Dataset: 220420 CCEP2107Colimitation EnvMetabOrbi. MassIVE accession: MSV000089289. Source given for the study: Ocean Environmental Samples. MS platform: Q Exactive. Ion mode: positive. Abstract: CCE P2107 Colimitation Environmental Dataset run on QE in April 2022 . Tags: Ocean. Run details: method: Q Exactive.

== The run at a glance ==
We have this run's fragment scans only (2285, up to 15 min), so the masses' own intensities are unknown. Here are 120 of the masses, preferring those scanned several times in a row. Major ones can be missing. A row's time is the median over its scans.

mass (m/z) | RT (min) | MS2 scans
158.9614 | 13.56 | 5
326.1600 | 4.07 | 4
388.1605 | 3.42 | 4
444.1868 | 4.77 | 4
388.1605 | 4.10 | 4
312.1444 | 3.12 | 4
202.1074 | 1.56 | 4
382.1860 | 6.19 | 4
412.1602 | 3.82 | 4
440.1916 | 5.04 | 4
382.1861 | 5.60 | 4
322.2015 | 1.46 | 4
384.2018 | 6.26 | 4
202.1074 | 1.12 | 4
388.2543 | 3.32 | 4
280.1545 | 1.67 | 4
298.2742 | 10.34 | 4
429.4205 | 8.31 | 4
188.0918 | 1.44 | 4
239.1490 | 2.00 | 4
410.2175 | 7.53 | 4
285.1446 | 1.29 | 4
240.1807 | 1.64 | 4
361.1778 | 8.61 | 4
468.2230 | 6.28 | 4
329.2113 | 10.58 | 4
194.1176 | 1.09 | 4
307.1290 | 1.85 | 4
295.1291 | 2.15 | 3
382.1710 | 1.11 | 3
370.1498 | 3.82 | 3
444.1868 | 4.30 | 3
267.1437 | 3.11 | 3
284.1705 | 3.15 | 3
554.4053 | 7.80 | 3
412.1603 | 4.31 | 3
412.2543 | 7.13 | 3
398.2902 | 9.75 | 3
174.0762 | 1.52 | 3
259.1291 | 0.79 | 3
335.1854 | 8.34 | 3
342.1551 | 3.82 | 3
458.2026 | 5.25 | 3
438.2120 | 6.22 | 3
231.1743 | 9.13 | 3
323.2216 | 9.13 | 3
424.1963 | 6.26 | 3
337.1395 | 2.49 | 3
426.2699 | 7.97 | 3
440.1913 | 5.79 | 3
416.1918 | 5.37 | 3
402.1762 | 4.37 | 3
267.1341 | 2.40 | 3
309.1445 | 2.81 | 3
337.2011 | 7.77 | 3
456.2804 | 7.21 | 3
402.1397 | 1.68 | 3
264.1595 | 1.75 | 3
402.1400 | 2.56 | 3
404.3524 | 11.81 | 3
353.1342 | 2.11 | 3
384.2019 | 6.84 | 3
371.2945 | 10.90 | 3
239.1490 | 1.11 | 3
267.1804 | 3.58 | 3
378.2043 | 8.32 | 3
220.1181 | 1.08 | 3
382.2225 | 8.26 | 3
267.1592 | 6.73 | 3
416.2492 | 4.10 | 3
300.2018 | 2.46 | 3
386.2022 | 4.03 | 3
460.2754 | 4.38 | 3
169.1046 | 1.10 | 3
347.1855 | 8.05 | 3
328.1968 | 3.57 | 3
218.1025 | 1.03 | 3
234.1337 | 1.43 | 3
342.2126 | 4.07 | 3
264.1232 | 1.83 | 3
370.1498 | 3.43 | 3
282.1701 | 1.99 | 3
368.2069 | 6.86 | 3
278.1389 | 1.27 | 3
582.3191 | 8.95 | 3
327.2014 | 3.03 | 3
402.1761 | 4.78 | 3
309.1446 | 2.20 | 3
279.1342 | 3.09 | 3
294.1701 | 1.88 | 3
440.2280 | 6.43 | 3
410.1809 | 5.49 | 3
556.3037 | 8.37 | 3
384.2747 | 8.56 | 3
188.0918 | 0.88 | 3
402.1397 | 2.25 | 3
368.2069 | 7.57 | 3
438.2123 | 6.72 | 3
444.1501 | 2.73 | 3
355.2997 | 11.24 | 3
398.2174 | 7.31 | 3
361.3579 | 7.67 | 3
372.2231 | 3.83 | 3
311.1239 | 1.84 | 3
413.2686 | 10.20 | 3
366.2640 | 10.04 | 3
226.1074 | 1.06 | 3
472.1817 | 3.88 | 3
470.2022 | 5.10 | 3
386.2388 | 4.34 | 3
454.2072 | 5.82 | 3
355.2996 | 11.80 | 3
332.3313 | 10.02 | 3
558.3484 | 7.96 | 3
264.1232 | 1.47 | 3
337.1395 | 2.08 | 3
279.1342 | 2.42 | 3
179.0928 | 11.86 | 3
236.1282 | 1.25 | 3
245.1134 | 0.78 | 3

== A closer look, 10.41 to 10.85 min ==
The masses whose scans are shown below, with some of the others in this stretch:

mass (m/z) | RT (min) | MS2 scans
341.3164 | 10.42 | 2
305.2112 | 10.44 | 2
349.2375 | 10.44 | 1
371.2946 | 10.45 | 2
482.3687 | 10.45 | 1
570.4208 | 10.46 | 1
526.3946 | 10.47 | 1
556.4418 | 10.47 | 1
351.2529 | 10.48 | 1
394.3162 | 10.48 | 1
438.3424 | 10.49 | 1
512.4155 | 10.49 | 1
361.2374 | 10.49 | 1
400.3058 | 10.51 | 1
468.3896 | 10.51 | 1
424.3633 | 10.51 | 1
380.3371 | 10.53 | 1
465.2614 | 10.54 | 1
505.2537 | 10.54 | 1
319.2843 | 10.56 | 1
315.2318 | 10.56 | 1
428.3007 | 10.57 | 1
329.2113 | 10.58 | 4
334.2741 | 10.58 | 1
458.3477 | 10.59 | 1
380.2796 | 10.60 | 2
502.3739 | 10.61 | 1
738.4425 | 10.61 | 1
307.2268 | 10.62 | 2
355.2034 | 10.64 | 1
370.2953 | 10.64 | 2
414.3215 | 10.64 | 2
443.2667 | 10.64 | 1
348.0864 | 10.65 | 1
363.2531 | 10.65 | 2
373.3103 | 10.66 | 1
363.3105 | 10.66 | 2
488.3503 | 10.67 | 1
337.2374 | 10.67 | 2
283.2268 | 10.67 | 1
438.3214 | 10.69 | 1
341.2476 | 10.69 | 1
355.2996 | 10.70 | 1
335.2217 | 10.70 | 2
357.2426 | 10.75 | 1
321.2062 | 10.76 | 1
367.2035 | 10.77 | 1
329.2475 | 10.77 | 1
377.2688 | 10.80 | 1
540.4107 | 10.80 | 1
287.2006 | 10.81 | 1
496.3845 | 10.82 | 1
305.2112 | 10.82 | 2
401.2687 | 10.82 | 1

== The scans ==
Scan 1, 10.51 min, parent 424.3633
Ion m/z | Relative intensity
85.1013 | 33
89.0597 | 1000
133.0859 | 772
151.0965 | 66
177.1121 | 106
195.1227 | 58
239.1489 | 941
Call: Likely Laureth-5, CCCCCCCCCCCCOCCOCCOCCOCCOCCO or a close isomer (C22H46O6, [M+NH4]+). Estimated probability 0.78. Class: Organooxygen compounds.
Ranked candidates for C22H46O6 [M+NH4]+:
- 49% Laureth-5, CCCCCCCCCCCCOCCOCCOCCOCCOCCO
- 17% CCCCCCCCCCC(C)OCCOCCOCCOCCOCCO
- 9% CCCCCCCCCC(CC)OCCOCCOCCOCCOCCO
- 4% CCCCCCCC(CCCC)OCCOCCOCCOCCOCCO
- 21% not listed
Peaks:
- 239.1489 C10H23O6+ (C12H27N lost)
- 195.1227 C8H19O5+
- 151.0965 C6H15O4+

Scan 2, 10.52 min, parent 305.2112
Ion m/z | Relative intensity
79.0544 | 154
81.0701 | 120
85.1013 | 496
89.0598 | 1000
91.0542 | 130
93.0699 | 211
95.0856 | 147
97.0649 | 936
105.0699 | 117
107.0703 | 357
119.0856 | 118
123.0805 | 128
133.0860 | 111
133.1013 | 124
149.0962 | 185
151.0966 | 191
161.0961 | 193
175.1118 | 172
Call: Ion C19H29O3+, likely [M+H]+ of C19H28O3; structure open. Estimated probability 0.75.
Peaks:
- 175.1118 C12H15O+ (C7H14O2 lost)
- 161.0961 C11H13O+ (C8H16O2 lost)
- 149.0962 C10H13O+ (C9H16O2 lost)
- 133.1013 C10H13+ (C9H16O3 lost)
- 123.0805 C8H11O+ (C11H18O2 lost)
- 119.0856 C9H11+ (C10H18O3 lost)
- 107.0703 C4H11O3+ (C15H18 lost)
- 105.0699 C8H9+
- 97.0649 C6H9O+
- 95.0856 C7H11+
- 93.0699 C7H9+
- 91.0542 C7H7+
- 85.1013 C6H13+
- 81.0701 C6H9+
- 79.0544 C6H7+

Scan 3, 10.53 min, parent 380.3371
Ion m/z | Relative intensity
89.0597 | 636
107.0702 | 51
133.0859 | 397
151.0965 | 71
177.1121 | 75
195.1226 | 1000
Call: [M+NH4]+ of C20H42O5; a weak lead is 3,6,9,12-Tetraoxatetracosan-1-ol, CCCCCCCCCCCCOCCOCCOCCOCCO or something close to it. Estimated probability 0.69. Class: Organooxygen compounds.
Peaks:
- 195.1226 C8H19O5+ (C12H27N lost)
- 151.0965 C6H15O4+
- 107.0702 C4H11O3+

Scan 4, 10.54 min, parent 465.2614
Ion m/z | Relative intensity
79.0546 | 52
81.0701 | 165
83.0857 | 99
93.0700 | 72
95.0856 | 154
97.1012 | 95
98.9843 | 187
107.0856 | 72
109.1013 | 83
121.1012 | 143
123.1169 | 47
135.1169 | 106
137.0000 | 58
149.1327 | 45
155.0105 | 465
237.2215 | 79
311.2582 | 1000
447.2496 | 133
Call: Ion formula probably C22H42O8P+. Estimated probability 0.81.
Peaks:
- 447.2496 C22H40O7P+ (H2O lost)
- 311.2582 C19H35O3+ (C3H7O5P lost)
- 237.2215 C16H29O+
- 155.0105 C3H8O5P+
- 149.1327 C11H17+
- 137.0000 C3H6O4P+
- 135.1169 C10H15+
- 123.1169 C9H15+
- 121.1012 C9H13+
- 109.1013 C8H13+
- 107.0856 C8H11+
- 98.9843 H4O4P+
- 97.1012 C7H13+
- 95.0856 C7H11+
- 93.0700 C7H9+
- 83.0857 C6H11+
- 81.0701 C6H9+
- 79.0546 C6H7+

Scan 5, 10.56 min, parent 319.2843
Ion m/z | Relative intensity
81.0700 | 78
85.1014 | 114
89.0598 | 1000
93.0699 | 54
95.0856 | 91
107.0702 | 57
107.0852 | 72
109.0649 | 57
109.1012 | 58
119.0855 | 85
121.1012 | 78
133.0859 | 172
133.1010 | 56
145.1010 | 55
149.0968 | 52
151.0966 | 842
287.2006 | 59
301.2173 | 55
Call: [M+H]+ of C18H38O4; a weak lead is Triethylene Glycol Monododecyl Ether, CCCCCCCCCCCCOCCOCCOCCO or something close to it. Estimated probability 0.57. Class: Organooxygen compounds.
Peaks:
- 151.0966 C6H15O4+ (C12H24 lost)
- 133.1010 C10H13+
- 121.1012 C9H13+
- 119.0855 C9H11+
- 109.1012 C8H13+
- 109.0649 C7H9O+
- 107.0852 C8H11+
- 107.0702 C4H11O3+
- 95.0856 C7H11+
- 93.0699 C7H9+
- 85.1014 C6H13+
- 81.0700 C6H9+

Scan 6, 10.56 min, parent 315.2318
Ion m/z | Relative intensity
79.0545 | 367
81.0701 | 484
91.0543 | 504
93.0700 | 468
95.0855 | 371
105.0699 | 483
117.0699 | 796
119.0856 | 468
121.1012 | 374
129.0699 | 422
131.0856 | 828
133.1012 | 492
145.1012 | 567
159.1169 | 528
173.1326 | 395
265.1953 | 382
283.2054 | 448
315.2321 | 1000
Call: A weak lead: FA 20:5;O methyl ester, C21H32O3, [M+H-H2O]+. Estimated probability 0.84.
Peaks:
- 315.2321 precursor
- 283.2054 C20H27O+ (CH4O lost)
- 265.1953 C20H25+
- 173.1326 C13H17+ (C8H14O2 lost)
- 159.1169 C12H15+ (C9H16O2 lost)
- 145.1012 C11H13+ (C10H18O2 lost)
- 133.1012 C10H13+ (C11H18O2 lost)
- 131.0856 C10H11+ (C11H20O2 lost)
- 129.0699 C10H9+ (C11H22O2 lost)
- 121.1012 C9H13+ (C12H18O2 lost)
- 119.0856 C9H11+ (C12H20O2 lost)
- 117.0699 C9H9+ (C12H22O2 lost)
- 105.0699 C8H9+
- 95.0855 C7H11+
- 93.0700 C7H9+
- 91.0543 C7H7+
- 81.0701 C6H9+
- 79.0545 C6H7+

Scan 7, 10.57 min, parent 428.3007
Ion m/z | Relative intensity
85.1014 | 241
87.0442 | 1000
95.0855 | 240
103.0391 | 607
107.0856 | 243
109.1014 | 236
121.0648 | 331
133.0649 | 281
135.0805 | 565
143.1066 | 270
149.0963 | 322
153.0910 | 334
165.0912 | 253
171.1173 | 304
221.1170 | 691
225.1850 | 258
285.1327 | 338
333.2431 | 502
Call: [M+NH4]+ of C23H38O6; a weak lead is 2-[2-[2-[2-(4-nonylphenoxy)ethoxy]ethoxy]ethoxy]acetic acid, CCCCCCCCCc1ccc(OCCOCCOCCOCC(=O)O)cc1 or something close to it. Estimated probability 0.50.
Ranked candidates for C23H38O6 [M+NH4]+:
- 12% 2-[2-[2-[2-(4-nonylphenoxy)ethoxy]ethoxy]ethoxy]acetic acid, CCCCCCCCCc1ccc(OCCOCCOCCOCC(=O)O)cc1
- 4% CCC(C)CCC(CC)c1ccc(OCCOCCOCCOCC(=O)O)cc1
- 84% not listed
Peaks:
- 333.2431 C21H33O3+
- 285.1327 C14H21O6+ (C9H21N lost)
- 225.1850 C14H25O2+
- 221.1170 C13H17O3+
- 171.1173 C13H15+
- 165.0912 C10H13O2+
- 153.0910 C9H13O2+
- 149.0963 C10H13O+
- 143.1066 C8H15O2+
- 135.0805 C9H11O+
- 133.0649 C9H9O+
- 121.0648 C8H9O+
- 109.1014 C8H13+
- 107.0856 C8H11+
- 103.0391 C4H7O3+
- 95.0855 C7H11+
- 87.0442 C4H7O2+
- 85.1014 C6H13+

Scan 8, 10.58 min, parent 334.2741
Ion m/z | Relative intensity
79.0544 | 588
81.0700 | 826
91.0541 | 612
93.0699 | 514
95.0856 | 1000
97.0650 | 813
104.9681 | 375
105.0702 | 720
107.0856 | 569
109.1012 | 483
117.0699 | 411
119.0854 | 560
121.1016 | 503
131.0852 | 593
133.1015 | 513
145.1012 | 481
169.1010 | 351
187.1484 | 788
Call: Ion C21H36NO2+, likely [M+NH4]+ of C21H32O2; structure open. Estimated probability 0.83.
Peaks:
- 187.1484 C14H19+ (C7H17NO2 lost)
- 169.1010 C13H13+
- 145.1012 C11H13+ (C10H23NO2 lost)
- 133.1015 C10H13+
- 131.0852 C10H11+
- 121.1016 C9H13+
- 119.0854 C9H11+
- 117.0699 C9H9+
- 109.1012 C8H13+
- 107.0856 C8H11+
- 105.0702 C8H9+
- 97.0650 C6H9O+
- 95.0856 C7H11+
- 93.0699 C7H9+
- 91.0541 C7H7+
- 81.0700 C6H9+
- 79.0544 C6H7+

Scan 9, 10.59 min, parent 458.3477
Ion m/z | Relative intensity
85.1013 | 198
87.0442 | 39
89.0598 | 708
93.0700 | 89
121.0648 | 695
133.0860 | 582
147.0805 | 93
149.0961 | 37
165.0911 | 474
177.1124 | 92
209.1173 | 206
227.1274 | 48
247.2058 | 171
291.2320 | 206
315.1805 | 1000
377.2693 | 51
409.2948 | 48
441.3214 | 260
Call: Ion C25H48NO6+, likely [M+NH4]+ of C25H44O6; structure open. Estimated probability 1.00. Class: Benzene and substituted derivatives.
Ranked candidates for C25H44O6 [M+NH4]+:
- 28% CCCCCCC(C)(C)c1ccc(OCCOCCOCCOCCOCCO)cc1
- 14% CCCCCCCCCc1ccc(OCCOCCOCCOCCOCCO)cc1
- 58% not listed
Peaks:
- 441.3214 C25H45O6+ (NH3 lost)
- 409.2948 C24H41O5+
- 377.2693 C23H37O4+
- 315.1805 C16H27O6+ (C9H21N lost)
- 247.2058 C17H27O+
- 227.1274 C12H19O4+
- 209.1173 C12H17O3+
- 165.0911 C10H13O2+
- 147.0805 C10H11O+
- 121.0648 C8H9O+
- 93.0700 C7H9+
- 85.1013 C6H13+

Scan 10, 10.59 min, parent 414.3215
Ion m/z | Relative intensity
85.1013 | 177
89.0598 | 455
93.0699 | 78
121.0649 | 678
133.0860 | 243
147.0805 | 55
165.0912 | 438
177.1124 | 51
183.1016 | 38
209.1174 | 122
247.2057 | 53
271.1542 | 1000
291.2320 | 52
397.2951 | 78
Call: Ion C23H44NO5+, likely [M+NH4]+ of C23H40O5; structure open. Estimated probability 1.00.
Peaks:
- 397.2951 C23H41O5+ (NH3 lost)
- 271.1542 C14H23O5+ (C9H21N lost)
- 209.1174 C12H17O3+
- 165.0912 C10H13O2+
- 147.0805 C10H11O+
- 121.0649 C8H9O+
- 93.0699 C7H9+
- 85.1013 C6H13+

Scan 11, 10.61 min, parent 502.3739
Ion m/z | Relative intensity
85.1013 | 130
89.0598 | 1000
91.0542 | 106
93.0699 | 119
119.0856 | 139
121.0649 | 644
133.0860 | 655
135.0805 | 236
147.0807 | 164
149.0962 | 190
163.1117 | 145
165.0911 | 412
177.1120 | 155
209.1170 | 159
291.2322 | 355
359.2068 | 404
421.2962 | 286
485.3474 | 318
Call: Ion C27H52NO7+, likely [M+NH4]+ of C27H48O7; structure open. Estimated probability 0.96. Class: Benzene and substituted derivatives.
Ranked candidates for C27H48O7 [M+NH4]+:
- 21% CCCCCCC(C)(C)c1ccc(OCCOCCOCCOCCOCCOCCO)cc1
- 14% CCCCCCCCCc1ccc(OCCOCCOCCOCCOCCOCCO)cc1
- 65% not listed
Peaks:
- 485.3474 C27H49O7+ (NH3 lost)
- 421.2962 C25H41O5+
- 359.2068 C18H31O7+ (C9H21N lost)
- 209.1170 C12H17O3+
- 165.0911 C10H13O2+
- 163.1117 C11H15O+
- 149.0962 C10H13O+
- 147.0807 C10H11O+
- 135.0805 C9H11O+
- 121.0649 C8H9O+
- 119.0856 C9H11+
- 93.0699 C7H9+
- 91.0542 C7H7+
- 85.1013 C6H13+

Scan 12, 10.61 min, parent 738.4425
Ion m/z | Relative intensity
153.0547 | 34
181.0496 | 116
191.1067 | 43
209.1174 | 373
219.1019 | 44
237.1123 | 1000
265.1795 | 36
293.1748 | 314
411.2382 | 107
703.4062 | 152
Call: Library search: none. Candidate ion formulas, none certain: C39H64NO12+ 0.78. If C39H64NO12+: fragment formulas: 703.4062 C39H59O11+, 411.2382 C22H35O7+, 293.1748 C17H25O4+, 237.1123 C13H17O4+, 219.1019 C13H15O3+, 209.1174 C12H17O3+, 191.1067 C12H15O2+, 181.0496 C9H9O4+. Neutral losses: H2O + NH3 to 703.4062.

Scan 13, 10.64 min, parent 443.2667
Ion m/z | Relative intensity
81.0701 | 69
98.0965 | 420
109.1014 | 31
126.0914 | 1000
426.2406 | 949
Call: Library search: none. Candidate ion formulas, none certain: C27H36N2NaO2+ 0.09. Neutral losses: NH3 to 426.2406. Small ions: 126.0914 C7H12NO+, 98.0965 C6H12N+, 81.0701 C6H9+.

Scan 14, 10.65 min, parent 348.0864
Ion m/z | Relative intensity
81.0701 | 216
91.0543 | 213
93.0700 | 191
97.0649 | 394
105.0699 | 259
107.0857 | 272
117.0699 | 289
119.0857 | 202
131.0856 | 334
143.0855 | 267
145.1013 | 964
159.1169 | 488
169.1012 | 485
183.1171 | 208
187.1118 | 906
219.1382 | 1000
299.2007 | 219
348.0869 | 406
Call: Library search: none. Candidate ion formulas, none certain: C15H23ClNO2S2+ 0.26. Small ions: 145.1013 C11H13+, 143.0855 C11H11+, 131.0856 C10H11+, 119.0857 C9H11+, 117.0699 C9H9+, 107.0857 C8H11+, 105.0699 C8H9+, 97.0649 C6H9O+, 93.0700 C7H9+, 91.0543 C7H7+, 81.0701 C6H9+. Possible markers: 91.0543 (benzyl or tropylium).

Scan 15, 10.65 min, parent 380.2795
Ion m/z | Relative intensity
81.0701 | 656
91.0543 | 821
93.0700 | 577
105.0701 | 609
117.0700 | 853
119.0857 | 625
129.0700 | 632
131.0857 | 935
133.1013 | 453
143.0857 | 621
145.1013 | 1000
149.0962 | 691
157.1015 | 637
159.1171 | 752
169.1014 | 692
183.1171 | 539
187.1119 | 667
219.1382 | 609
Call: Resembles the [M+H-H2O]+ spectrum of Prostaglandin E2 Ethanolamide (CCCCCC(O)C=CC1C(O)CC(=O)C1CC=CCCCC(=O)NCCO, m/z 378.2639); the precursor differs by +H2. 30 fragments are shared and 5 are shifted. Ion formula C22H38NO4+. The formula is firmer than the structure.
Peaks:
- 187.1119 C13H15O+
- 169.1014 C13H13+
- 159.1171 C12H15+
- 157.1015 C12H13+
- 149.0962 C10H13O+
- 145.1013 C11H13+
- 143.0857 C11H11+
- 133.1013 C10H13+
- 131.0857 C10H11+
- 129.0700 C10H9+
- 119.0857 C9H11+
- 117.0700 C9H9+
- 105.0701 C8H9+
- 93.0700 C7H9+
- 91.0543 C7H7+
- 81.0701 C6H9+

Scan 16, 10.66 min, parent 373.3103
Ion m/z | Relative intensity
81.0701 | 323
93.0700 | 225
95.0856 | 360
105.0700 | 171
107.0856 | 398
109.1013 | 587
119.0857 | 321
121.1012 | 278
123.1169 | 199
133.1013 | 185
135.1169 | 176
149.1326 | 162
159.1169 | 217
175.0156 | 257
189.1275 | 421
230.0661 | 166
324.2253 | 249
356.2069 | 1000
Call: Ion formula C25H41O2+; adduct and structure open. Estimated probability 1.00.
Peaks:
- 189.1275 C13H17O+ (C12H24O lost)
- 159.1169 C12H15+
- 149.1326 C11H17+
- 135.1169 C10H15+
- 133.1013 C10H13+
- 123.1169 C9H15+
- 121.1012 C9H13+
- 119.0857 C9H11+
- 109.1013 C8H13+
- 107.0856 C8H11+
- 105.0700 C8H9+
- 95.0856 C7H11+
- 93.0700 C7H9+
- 81.0701 C6H9+

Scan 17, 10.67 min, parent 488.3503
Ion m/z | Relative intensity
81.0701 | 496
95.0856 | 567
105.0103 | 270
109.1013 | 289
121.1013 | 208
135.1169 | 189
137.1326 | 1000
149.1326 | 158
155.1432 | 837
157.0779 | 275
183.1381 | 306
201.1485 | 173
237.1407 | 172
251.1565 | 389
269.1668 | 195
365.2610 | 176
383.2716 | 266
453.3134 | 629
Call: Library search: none. Candidate ion formulas, none certain: C27H51ClNO4+ 0.44. Neutral losses: H2O + NH3 to 453.3134. Small ions: 155.1432 C10H19O+, 149.1326 C11H17+, 137.1326 C10H17+, 135.1169 C10H15+, 121.1013 C9H13+, 109.1013 C8H13+, 95.0856 C7H11+, 81.0701 C6H9+.

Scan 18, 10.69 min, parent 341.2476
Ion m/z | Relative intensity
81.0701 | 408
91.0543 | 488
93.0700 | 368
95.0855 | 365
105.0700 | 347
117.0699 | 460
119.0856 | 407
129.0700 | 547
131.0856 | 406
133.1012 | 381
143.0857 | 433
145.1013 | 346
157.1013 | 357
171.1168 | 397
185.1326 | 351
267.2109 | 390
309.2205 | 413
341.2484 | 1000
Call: A weak lead: FA 22:6;O methyl ester, C23H34O3, [M+H-H2O]+. Estimated probability 0.57.
Peaks:
- 341.2484 precursor
- 267.2109 C20H27+ (C3H6O2 lost)
- 185.1326 C14H17+ (C9H16O2 lost)
- 171.1168 C13H15+ (C10H18O2 lost)
- 157.1013 C12H13+ (C11H20O2 lost)
- 145.1013 C11H13+ (C12H20O2 lost)
- 143.0857 C11H11+ (C12H22O2 lost)
- 133.1012 C10H13+
- 131.0856 C10H11+
- 129.0700 C10H9+
- 119.0856 C9H11+
- 117.0699 C9H9+
- 105.0700 C8H9+
- 95.0855 C7H11+
- 93.0700 C7H9+
- 91.0543 C7H7+
- 81.0701 C6H9+

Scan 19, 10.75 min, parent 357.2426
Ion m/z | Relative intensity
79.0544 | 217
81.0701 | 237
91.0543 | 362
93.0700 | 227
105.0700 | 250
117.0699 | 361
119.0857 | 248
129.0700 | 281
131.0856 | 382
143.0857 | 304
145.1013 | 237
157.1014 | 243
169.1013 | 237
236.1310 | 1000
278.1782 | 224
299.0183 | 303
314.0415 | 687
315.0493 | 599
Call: Ion formula probably C23H33O3+. A better scan would help confirm this. Estimated probability 0.74.
Peaks:
- 169.1013 C13H13+ (C10H20O3 lost)
- 157.1014 C12H13+
- 145.1013 C11H13+
- 143.0857 C11H11+
- 131.0856 C10H11+
- 129.0700 C10H9+
- 119.0857 C9H11+
- 117.0699 C9H9+
- 105.0700 C8H9+
- 93.0700 C7H9+
- 91.0543 C7H7+
- 81.0701 C6H9+
- 79.0544 C6H7+

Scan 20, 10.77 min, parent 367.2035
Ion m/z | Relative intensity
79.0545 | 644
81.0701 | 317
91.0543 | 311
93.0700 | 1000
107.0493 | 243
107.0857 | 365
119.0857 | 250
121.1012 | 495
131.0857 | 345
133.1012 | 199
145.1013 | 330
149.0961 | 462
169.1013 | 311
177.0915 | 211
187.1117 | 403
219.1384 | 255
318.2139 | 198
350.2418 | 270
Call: Ion formula probably C22H32KO2+. Another ion of the same compound would help confirm this. Estimated probability 0.80.
Peaks:
- 219.1384 C14H19O2+ (C8H13K lost)
- 187.1117 C13H15O+ (C9H17KO lost)
- 177.0915 C11H13O2+ (C11H19K lost)
- 169.1013 C13H13+ (C9H19KO2 lost)
- 149.0961 C10H13O+
- 145.1013 C11H13+
- 133.1012 C10H13+
- 131.0857 C10H11+
- 121.1012 C9H13+
- 119.0857 C9H11+
- 107.0857 C8H11+
- 107.0493 C7H7O+
- 93.0700 C7H9+
- 91.0543 C7H7+
- 81.0701 C6H9+
- 79.0545 C6H7+

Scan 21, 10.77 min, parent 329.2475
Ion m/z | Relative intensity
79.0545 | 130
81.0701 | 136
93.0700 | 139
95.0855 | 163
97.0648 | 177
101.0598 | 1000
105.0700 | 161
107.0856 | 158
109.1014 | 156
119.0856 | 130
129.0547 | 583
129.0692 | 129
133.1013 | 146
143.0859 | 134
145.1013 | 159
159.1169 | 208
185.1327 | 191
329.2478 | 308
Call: Ion formula C22H33O2+; adduct and structure open. Estimated probability 0.99.
Peaks:
- 329.2478 precursor
- 185.1327 C14H17+ (C8H16O2 lost)
- 159.1169 C12H15+ (C10H18O2 lost)
- 145.1013 C11H13+ (C11H20O2 lost)
- 143.0859 C11H11+ (C11H22O2 lost)
- 133.1013 C10H13+ (C12H20O2 lost)
- 129.0692 C10H9+
- 119.0856 C9H11+
- 109.1014 C8H13+
- 107.0856 C8H11+
- 105.0700 C8H9+
- 101.0598 C5H9O2+
- 97.0648 C6H9O+
- 95.0855 C7H11+
- 93.0700 C7H9+
- 81.0701 C6H9+
- 79.0545 C6H7+

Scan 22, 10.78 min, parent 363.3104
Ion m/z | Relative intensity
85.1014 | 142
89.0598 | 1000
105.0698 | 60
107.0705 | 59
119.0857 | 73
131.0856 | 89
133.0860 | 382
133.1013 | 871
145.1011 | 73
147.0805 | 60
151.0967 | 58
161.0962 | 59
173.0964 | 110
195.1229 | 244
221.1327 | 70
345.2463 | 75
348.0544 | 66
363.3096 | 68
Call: Likely 3,6,9,12-Tetraoxatetracosan-1-ol, CCCCCCCCCCCCOCCOCCOCCOCCO or a close isomer (C20H42O5, [M+H]+). Estimated probability 0.78.
Ranked candidates for C20H42O5 [M+H]+:
- 23% 3,6,9,12-Tetraoxatetracosan-1-ol, CCCCCCCCCCCCOCCOCCOCCOCCO
- 77% not listed
Peaks:
- 363.3096 precursor
- 195.1229 C8H19O5+ (C12H24 lost)
- 151.0967 C6H15O4+
- 145.1011 C11H13+
- 133.1013 C10H13+
- 131.0856 C10H11+
- 119.0857 C9H11+
- 107.0705 C4H11O3+
- 105.0698 C8H9+
- 85.1014 C6H13+

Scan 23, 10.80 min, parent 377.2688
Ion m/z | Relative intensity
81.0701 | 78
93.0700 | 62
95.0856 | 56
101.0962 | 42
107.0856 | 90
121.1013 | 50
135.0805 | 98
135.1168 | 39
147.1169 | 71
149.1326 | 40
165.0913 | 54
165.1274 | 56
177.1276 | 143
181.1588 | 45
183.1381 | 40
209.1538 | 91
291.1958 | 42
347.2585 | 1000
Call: Ion formula C23H37O4+; adduct and structure open. A better scan would help confirm this. Estimated probability 0.97.
Peaks:
- 347.2585 C22H35O3+ (CH2O lost)
- 291.1958 C18H27O3+ (C5H10O lost)
- 209.1538 C13H21O2+ (C10H16O2 lost)
- 181.1588 C12H21O+ (C11H16O3 lost)
- 177.1276 C12H17O+
- 165.1274 C11H17O+
- 165.0913 C10H13O2+
- 149.1326 C11H17+
- 147.1169 C11H15+
- 135.0805 C9H11O+
- 121.1013 C9H13+
- 107.0856 C8H11+
- 101.0962 C6H13O+
- 95.0856 C7H11+
- 93.0700 C7H9+
- 81.0701 C6H9+

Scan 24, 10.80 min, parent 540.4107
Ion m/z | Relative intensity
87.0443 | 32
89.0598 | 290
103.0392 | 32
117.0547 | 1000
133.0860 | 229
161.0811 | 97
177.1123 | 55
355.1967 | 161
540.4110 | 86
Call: Likely CCCCCCCCCCCCOCCOCCOCCOCCOCCOCCOCC(=O)OC or a close isomer (C27H54O9, [M+NH4]+). Estimated probability 0.75.
Peaks:
- 540.4110 precursor
- 355.1967 C15H31O9+ (C12H27N lost)
- 177.1123 C8H17O4+
- 161.0811 C7H13O4+
- 133.0860 C6H13O3+
- 117.0547 C5H9O3+
- 89.0598 C4H9O2+

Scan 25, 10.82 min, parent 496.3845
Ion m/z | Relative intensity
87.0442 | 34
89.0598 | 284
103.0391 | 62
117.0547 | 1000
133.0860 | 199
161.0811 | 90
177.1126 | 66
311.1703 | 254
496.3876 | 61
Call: Likely CCCCCCCCCCCCOCCOCCOCCOCCOCCOCC(=O)OC or a close isomer (C25H50O8, [M+NH4]+). Estimated probability 0.73. Class: Carboxylic acids and derivatives.
Peaks:
- 496.3876 precursor
- 311.1703 C13H27O8+ (C12H27N lost)
- 177.1126 C8H17O4+
- 161.0811 C7H13O4+
- 133.0860 C6H13O3+
- 117.0547 C5H9O3+
- 103.0391 C4H7O3+
- 89.0598 C4H9O2+

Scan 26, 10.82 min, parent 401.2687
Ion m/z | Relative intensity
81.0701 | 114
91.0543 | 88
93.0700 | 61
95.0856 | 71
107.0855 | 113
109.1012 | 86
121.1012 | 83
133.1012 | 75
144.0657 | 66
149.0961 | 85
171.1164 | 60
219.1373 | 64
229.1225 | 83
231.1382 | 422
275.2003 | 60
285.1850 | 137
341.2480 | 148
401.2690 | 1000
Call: Ion formula C25H37O4+; adduct and structure open. Estimated probability 1.00.
Peaks:
- 401.2690 precursor
- 341.2480 C23H33O2+ (C2H4O2 lost)
- 285.1850 C19H25O2+ (C6H12O2 lost)
- 275.2003 C18H27O2+ (C7H10O2 lost)
- 231.1382 C15H19O2+ (C10H18O2 lost)
- 229.1225 C15H17O2+ (C10H20O2 lost)
- 219.1373 C14H19O2+ (C11H18O2 lost)
- 171.1164 C13H15+
- 149.0961 C10H13O+
- 133.1012 C10H13+
- 121.1012 C9H13+
- 109.1012 C8H13+
- 107.0855 C8H11+
- 95.0856 C7H11+
- 93.0700 C7H9+
- 91.0543 C7H7+
- 81.0701 C6H9+

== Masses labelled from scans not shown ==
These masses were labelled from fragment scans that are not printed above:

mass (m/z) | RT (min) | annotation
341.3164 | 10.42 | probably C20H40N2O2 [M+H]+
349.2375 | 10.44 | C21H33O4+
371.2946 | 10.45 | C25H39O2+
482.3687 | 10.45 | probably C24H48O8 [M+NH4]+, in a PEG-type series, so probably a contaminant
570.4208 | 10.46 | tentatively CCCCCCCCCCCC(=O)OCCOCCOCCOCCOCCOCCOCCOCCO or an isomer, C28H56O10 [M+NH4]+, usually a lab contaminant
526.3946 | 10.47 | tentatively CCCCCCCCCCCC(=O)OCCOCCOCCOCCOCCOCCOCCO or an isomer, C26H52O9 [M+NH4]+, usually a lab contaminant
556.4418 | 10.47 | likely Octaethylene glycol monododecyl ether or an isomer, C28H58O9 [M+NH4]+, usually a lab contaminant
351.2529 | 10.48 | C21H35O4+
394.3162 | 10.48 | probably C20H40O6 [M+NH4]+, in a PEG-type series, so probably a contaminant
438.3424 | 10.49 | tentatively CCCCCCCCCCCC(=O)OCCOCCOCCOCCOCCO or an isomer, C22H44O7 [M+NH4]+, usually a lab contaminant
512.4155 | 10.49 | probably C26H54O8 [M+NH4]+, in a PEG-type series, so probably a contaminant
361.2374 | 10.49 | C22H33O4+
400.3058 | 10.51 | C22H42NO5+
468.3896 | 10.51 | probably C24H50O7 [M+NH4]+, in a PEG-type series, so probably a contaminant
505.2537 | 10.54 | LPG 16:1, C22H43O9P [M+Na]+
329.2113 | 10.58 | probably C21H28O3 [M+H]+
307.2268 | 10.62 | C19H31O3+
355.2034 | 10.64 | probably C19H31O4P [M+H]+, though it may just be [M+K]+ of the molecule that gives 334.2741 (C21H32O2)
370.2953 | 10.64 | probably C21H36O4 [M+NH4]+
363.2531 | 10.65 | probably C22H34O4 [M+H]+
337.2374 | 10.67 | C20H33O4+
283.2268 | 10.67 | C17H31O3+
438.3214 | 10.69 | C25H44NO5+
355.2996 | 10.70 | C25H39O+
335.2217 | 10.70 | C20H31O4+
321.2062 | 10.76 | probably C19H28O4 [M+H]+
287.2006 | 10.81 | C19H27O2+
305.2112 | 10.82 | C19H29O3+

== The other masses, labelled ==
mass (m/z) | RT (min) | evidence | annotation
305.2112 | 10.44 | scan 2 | probably C19H28O3 [M+H]+
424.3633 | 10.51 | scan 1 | likely Laureth-5 or an isomer, C22H46O6 [M+NH4]+, usually a lab contaminant
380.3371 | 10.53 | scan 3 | tentatively 3,6,9,12-Tetraoxatetracosan-1-ol or an isomer, C20H42O5 [M+NH4]+, usually a lab contaminant
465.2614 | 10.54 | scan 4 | tentatively C22H42O8P+
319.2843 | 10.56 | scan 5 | tentatively Triethylene Glycol Monododecyl Ether or an isomer, C18H38O4 [M+H]+, usually a lab contaminant
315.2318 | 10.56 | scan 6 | tentatively FA 20:5;O methyl ester, C21H32O3 [M+H-H2O]+
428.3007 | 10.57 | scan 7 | tentatively 2-[2-[2-[2-(4-nonylphenoxy)ethoxy]ethoxy]ethoxy]acetic acid or an isomer, C23H38O6 [M+NH4]+, usually a lab contaminant
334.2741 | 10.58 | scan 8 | probably C21H32O2 [M+NH4]+
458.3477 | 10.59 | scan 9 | probably C25H44O6 [M+NH4]+
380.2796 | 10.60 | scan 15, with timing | probably [M+NH4]+ of the molecule that gives 363.2531 (C22H34O4)
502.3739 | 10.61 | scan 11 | probably C27H48O7 [M+NH4]+
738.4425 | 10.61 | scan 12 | unassigned
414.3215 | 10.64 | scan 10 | probably C23H40O5 [M+NH4]+
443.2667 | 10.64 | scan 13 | unassigned
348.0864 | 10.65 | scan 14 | unassigned
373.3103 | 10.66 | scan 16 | C25H41O2+
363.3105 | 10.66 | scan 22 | likely 3,6,9,12-Tetraoxatetracosan-1-ol or an isomer, C20H42O5 [M+H]+, usually a lab contaminant
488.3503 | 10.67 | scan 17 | unassigned
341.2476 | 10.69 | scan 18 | tentatively FA 22:6;O methyl ester, C23H34O3 [M+H-H2O]+
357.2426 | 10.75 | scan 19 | tentatively C23H33O3+
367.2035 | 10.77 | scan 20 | tentatively C22H32KO2+
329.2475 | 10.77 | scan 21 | C22H33O2+
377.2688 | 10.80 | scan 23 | probably C23H37O4+
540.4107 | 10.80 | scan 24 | likely CCCCCCCCCCCCOCCOCCOCCOCCOCCOCCOCC(=O)OC or an isomer, C27H54O9 [M+NH4]+, usually a lab contaminant
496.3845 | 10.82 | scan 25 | likely CCCCCCCCCCCCOCCOCCOCCOCCOCCOCC(=O)OC or an isomer, C25H50O8 [M+NH4]+, usually a lab contaminant
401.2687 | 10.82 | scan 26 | C25H37O4+

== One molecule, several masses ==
- At 10.65 min, 2 masses probably come from one molecule, C22H34O4: 363.2531 [M+H]+ and 380.2796 [M+NH4]+.